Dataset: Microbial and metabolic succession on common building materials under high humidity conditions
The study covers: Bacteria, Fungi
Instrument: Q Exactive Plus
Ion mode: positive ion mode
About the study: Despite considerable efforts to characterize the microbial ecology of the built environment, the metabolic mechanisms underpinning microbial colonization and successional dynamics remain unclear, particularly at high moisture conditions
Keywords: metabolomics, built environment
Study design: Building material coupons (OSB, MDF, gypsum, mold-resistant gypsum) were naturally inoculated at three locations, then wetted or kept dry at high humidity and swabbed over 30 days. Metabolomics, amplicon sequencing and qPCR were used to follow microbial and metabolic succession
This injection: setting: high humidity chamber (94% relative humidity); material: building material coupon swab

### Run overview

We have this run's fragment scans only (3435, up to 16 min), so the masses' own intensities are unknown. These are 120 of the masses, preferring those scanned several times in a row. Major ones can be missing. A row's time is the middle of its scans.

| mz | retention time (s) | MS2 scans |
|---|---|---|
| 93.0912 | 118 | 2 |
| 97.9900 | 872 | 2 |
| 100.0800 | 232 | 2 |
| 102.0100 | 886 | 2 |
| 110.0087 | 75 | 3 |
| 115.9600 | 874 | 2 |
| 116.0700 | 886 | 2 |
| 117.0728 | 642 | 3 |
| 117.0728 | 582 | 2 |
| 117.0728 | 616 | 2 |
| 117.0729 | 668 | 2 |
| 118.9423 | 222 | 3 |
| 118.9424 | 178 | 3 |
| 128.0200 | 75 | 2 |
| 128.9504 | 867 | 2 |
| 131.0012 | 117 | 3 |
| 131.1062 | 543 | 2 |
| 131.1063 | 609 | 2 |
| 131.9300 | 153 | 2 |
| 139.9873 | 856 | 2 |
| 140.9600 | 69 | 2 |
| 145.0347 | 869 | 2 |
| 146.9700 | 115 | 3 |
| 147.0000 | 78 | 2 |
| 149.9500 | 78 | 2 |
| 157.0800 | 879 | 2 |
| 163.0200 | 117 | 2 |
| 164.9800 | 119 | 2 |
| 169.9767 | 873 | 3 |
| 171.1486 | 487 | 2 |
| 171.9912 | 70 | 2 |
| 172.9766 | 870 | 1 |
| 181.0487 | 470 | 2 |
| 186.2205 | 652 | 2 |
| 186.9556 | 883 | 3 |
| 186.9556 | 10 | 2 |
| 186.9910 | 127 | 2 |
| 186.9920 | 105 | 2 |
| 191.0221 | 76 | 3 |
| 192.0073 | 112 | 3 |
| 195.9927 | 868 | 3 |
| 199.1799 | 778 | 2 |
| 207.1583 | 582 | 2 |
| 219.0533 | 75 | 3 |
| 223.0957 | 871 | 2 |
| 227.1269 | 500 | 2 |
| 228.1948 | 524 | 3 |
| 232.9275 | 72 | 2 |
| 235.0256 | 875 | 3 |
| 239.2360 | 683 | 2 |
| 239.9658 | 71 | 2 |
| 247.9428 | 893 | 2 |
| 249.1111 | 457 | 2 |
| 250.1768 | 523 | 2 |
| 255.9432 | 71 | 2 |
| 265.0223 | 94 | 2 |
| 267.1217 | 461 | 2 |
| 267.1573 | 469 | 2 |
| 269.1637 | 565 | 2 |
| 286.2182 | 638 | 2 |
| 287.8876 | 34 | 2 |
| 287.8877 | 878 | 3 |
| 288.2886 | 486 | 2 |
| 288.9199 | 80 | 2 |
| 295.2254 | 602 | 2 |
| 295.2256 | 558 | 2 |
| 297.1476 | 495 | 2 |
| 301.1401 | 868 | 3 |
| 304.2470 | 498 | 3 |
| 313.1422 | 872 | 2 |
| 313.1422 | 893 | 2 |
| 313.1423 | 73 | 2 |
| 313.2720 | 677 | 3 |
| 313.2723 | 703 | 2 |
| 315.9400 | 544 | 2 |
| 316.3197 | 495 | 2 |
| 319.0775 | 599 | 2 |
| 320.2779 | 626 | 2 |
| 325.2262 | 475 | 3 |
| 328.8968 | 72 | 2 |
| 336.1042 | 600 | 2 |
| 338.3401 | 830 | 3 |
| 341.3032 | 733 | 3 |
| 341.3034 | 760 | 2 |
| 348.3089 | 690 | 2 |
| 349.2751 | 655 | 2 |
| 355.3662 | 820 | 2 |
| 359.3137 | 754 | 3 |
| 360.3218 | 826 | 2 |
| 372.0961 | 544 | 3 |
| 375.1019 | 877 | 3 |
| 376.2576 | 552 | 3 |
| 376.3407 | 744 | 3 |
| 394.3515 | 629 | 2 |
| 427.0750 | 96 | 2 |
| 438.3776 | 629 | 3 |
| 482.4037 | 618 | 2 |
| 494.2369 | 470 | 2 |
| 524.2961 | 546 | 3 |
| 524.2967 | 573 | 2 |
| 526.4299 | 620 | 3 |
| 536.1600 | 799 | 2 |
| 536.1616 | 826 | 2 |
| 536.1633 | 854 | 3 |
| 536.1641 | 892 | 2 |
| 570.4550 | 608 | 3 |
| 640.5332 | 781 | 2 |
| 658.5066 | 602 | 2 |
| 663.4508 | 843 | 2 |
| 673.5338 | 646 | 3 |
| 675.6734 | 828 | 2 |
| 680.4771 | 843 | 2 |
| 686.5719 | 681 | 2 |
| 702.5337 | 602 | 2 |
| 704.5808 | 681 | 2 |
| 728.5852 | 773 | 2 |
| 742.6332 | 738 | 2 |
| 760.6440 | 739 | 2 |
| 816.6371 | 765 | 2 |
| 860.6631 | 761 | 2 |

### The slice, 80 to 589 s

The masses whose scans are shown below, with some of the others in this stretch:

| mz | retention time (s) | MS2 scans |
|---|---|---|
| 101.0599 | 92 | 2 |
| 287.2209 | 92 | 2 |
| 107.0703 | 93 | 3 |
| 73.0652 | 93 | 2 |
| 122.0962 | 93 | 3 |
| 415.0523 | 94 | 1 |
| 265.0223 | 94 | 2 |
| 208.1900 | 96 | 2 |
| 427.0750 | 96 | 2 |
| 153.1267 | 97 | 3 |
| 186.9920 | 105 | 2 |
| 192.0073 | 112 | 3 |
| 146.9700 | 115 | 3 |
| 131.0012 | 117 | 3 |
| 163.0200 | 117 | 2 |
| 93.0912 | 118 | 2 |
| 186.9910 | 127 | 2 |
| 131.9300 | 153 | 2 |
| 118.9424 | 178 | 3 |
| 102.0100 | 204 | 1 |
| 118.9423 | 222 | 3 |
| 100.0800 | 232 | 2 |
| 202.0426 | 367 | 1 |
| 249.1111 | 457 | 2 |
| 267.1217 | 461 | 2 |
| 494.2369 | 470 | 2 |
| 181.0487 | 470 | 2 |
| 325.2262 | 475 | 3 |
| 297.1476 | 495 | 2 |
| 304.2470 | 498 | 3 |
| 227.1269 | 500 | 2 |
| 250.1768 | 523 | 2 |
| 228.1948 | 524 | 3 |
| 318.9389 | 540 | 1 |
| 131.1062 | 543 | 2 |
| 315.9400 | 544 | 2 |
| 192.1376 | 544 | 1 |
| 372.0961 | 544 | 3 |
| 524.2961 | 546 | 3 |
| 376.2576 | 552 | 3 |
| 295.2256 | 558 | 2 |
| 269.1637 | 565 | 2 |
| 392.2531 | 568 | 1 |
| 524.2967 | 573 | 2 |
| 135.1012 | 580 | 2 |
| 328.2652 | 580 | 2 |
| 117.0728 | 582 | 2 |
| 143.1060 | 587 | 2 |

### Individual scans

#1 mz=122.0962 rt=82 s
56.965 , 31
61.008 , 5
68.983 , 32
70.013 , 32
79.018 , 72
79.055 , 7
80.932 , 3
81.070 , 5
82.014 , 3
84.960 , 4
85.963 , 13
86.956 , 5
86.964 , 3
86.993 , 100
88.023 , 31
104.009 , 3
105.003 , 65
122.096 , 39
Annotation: Ion formula probably C8H12N+. This scan alone may not settle the call. Some main peaks are unassigned, so the spectrum may be mixed.

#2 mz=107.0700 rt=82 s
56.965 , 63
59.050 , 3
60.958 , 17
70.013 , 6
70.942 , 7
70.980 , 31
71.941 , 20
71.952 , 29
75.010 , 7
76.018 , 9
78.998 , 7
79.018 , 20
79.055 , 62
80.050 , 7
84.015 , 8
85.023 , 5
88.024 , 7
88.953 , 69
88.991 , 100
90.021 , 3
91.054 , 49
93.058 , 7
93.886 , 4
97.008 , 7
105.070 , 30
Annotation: Composition C4H11O3+; not identified further. This scan alone may not settle the call. Some main peaks are unassigned, so the spectrum may be mixed.

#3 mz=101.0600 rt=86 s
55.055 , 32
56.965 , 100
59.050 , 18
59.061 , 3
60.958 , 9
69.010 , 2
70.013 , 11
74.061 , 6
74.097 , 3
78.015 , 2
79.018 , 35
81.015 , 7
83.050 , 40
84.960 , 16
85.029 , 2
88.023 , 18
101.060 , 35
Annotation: Ion formula probably C5H9O2+. Some main peaks are unassigned, so the spectrum may be mixed.

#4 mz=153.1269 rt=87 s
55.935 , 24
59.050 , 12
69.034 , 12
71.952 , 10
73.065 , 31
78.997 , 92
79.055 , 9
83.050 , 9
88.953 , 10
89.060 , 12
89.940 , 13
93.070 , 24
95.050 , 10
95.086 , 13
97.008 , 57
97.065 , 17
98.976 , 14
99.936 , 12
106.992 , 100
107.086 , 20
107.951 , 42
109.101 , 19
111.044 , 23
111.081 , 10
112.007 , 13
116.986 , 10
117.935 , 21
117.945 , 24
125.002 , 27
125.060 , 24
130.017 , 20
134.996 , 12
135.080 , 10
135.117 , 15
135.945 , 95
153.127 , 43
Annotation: Ion C10H17O+, likely [M+H]+ of C10H16O; structure open. Some main peaks are unassigned, so the spectrum may be mixed.

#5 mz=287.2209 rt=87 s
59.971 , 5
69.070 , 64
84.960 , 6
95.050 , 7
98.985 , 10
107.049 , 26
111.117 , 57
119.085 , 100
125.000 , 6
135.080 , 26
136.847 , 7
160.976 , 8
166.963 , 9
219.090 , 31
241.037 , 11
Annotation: [M+H]+ of C16H30O4, probably 2,2,4-Trimethyl-1,3-pentadienol diisobutyrate, CC(C)C(=O)OCC(C)(C)C(OC(=O)C(C)C)C(C)C. (p = 0.79).
Fragment ions:
135.080: C9H11O+
119.085: C9H11+
111.117: C8H15+ loss of C8H16O4
107.049: C7H7O+
95.050: C6H7O+
69.070: C5H9+
Possible structures for C16H30O4 [M+H]+ (probability):
2,2,4-Trimethyl-1,3-pentadienol diisobutyrate, CC(C)C(=O)OCC(C)(C)C(OC(=O)C(C)C)C(C)C: 79%
something else: 21%

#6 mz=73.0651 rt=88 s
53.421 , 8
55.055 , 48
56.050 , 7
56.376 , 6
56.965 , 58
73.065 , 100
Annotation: Composition C4H9O+; not identified further. This scan alone may not settle the call.

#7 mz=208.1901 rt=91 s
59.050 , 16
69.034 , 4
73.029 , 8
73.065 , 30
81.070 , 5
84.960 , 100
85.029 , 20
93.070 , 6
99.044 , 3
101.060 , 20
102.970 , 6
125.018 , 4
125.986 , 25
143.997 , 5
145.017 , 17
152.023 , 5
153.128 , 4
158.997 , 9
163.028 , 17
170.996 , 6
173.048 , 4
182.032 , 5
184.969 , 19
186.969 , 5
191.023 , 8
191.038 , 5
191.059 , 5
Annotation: Ion formula probably C10H26NO3+. This scan alone may not settle the call. Some main peaks are unassigned, so the spectrum may be mixed.

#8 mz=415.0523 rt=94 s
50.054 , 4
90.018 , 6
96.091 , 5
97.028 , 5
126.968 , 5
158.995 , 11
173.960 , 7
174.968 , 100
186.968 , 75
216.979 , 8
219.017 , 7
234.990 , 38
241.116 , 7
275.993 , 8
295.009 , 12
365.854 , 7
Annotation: Likely inorganic or metal-containing ion. (p = 0.80)

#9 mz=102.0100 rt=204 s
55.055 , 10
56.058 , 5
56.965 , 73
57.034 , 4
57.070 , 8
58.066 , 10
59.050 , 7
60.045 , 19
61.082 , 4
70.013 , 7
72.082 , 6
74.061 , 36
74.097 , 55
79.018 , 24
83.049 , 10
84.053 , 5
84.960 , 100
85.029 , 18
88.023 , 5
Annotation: Unassigned.

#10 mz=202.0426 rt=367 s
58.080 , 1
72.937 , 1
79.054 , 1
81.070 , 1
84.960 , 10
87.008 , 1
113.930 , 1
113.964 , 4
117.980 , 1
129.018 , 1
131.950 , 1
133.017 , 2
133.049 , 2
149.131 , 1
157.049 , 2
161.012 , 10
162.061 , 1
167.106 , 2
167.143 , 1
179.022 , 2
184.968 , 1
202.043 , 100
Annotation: Likely inorganic or metal-containing ion. This scan alone may not settle the call. (p = 0.62)

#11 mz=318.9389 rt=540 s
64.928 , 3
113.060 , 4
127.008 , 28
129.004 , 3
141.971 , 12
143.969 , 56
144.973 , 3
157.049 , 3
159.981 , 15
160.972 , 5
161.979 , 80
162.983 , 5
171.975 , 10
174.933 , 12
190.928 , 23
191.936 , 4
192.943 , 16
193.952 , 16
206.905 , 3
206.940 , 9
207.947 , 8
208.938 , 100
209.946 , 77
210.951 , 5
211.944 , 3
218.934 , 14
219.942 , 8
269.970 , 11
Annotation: Likely inorganic or metal-containing ion. (p = 0.80)

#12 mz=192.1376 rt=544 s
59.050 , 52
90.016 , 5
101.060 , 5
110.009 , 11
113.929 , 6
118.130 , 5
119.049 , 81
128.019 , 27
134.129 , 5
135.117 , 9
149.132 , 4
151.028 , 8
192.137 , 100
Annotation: Composition C12H18NO+; not identified further. This scan alone may not settle the call. (p = 0.94).
Fragment ions:
192.137: C12H18NO+ precursor
149.132: C11H17+ loss of HNCO
135.117: C10H15+ loss of C2H3NO
119.049: C8H7O+ loss of C4H11N
59.050: C3H7O+ loss of C9H11N

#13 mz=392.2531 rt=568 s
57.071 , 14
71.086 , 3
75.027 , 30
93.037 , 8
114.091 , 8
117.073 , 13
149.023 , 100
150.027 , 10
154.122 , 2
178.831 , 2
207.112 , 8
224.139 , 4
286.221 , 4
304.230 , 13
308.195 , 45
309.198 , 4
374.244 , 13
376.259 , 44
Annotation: Ion C21H34N3O4+, likely [M+H]+ of C21H33N3O4; structure open. (p = 0.83).
Fragment ions:
374.244: C21H32N3O3+ loss of H2O
308.195: C16H26N3O3+ loss of C5H8O
304.230: C19H30NO2+ loss of C2H4N2O2
224.139: C11H18N3O2+ loss of C10H16O2
207.112: C11H15N2O2+ loss of C10H19NO2
149.023: C8H5O3+
114.091: C6H12NO+
57.071: C4H9+
Possible structures for C21H33N3O4 [M+H]+ (probability):
CC(C)(C)C(=O)Nc1cc(NC(=O)C(C)(C)C)c(O)c(NC(=O)C(C)(C)C)c1 (in silico): 19%
something else: 81%

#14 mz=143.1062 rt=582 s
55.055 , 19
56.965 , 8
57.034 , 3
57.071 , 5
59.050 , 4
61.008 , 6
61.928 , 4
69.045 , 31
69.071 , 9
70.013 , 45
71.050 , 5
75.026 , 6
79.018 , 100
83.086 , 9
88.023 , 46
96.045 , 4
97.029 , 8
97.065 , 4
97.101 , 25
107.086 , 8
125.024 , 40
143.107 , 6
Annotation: Ion C8H15O2+, likely [M+H]+ of C8H14O2; structure open. Some main peaks are unassigned, so the spectrum may be mixed.

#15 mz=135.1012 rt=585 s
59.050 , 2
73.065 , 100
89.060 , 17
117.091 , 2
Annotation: [M+H]+ of C6H14O3, probably 2-(2-Ethoxyethoxy)ethanol, CCOCCOCCO. (p = 0.80). Likely class: Organooxygen compounds.
Fragment ions:
89.060: C4H9O2+ loss of C2H6O
73.065: C4H9O+ (piece *CCOCC)
Possible structures for C6H14O3 [M+H]+ (probability):
2-(2-Ethoxyethoxy)ethanol, CCOCCOCCO: 80%
something else: 20%

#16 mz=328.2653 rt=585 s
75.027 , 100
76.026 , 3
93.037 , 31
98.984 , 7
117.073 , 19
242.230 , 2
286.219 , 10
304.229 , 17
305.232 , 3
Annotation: Tentative formulas, best first: C19H38NOS+ 0.30.

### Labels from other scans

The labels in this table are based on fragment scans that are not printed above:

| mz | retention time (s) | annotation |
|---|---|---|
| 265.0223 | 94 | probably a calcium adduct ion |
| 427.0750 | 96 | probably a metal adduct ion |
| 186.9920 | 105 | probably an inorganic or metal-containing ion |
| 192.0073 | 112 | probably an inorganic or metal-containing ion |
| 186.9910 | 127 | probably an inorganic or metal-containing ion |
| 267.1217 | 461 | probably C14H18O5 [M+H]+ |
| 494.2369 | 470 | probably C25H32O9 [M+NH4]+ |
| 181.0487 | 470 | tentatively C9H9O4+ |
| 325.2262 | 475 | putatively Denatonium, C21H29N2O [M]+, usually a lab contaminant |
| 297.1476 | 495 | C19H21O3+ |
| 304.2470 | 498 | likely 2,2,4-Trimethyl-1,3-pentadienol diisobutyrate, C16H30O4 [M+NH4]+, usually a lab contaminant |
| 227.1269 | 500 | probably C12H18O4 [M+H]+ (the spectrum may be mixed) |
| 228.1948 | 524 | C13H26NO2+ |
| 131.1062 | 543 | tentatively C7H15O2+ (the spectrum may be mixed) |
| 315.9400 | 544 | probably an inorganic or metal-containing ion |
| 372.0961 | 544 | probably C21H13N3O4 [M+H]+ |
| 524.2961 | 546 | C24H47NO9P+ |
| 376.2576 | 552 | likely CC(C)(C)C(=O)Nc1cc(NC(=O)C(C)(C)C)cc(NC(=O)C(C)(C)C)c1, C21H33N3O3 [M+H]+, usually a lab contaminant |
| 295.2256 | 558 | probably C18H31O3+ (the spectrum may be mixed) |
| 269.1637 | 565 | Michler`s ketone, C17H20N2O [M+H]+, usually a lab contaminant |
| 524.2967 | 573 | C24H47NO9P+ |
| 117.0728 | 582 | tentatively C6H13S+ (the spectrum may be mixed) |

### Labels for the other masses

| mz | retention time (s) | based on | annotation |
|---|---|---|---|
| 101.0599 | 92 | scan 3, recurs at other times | tentatively C5H9O2+ (the spectrum may be mixed) (perhaps background, or a peak's tail) |
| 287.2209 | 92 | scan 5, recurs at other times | likely 2,2,4-Trimethyl-1,3-pentadienol diisobutyrate, C16H30O4 [M+H]+, usually a lab contaminant (perhaps background, or a peak's tail) |
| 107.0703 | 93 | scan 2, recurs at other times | probably C4H11O3+ (the spectrum may be mixed) (perhaps background, or a peak's tail) |
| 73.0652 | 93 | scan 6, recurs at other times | probably C4H9O+ (perhaps background, or a peak's tail) |
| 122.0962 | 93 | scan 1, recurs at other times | tentatively C8H12N+ (the spectrum may be mixed) (perhaps background, or a peak's tail) |
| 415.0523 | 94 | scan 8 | probably an inorganic or metal-containing ion |
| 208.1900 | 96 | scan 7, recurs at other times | tentatively C10H26NO3+ (the spectrum may be mixed) (perhaps background, or a peak's tail) |
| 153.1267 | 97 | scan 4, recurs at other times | probably C10H16O [M+H]+ (the spectrum may be mixed) (perhaps background, or a peak's tail) |
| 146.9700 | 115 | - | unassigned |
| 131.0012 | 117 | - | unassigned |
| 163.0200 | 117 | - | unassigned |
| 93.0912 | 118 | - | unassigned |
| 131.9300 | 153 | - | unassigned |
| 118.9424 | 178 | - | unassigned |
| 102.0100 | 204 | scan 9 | unassigned |
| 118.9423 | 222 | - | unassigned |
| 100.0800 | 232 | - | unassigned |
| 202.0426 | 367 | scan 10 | probably an inorganic or metal-containing ion |
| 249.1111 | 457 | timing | probably [M+H-H2O]+ of the molecule that gives 267.1217 (C14H18O5) |
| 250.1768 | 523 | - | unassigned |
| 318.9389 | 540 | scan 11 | probably an inorganic or metal-containing ion |
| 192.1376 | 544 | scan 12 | probably C12H18NO+ |
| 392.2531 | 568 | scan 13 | probably C21H33N3O4 [M+H]+ |
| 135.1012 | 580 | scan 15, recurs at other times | likely 2-(2-Ethoxyethoxy)ethanol, C6H14O3 [M+H]+, usually a lab contaminant (perhaps background, or a peak's tail) |
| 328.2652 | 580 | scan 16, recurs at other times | unassigned (perhaps background, or a peak's tail) |
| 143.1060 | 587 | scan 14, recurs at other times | probably C8H14O2 [M+H]+ (the spectrum may be mixed) (perhaps background, or a peak's tail) |

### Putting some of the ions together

- At 461 s, 2 masses probably come from one molecule, C14H18O5: 267.1217 [M+H]+ and 249.1111 [M+H-H2O]+.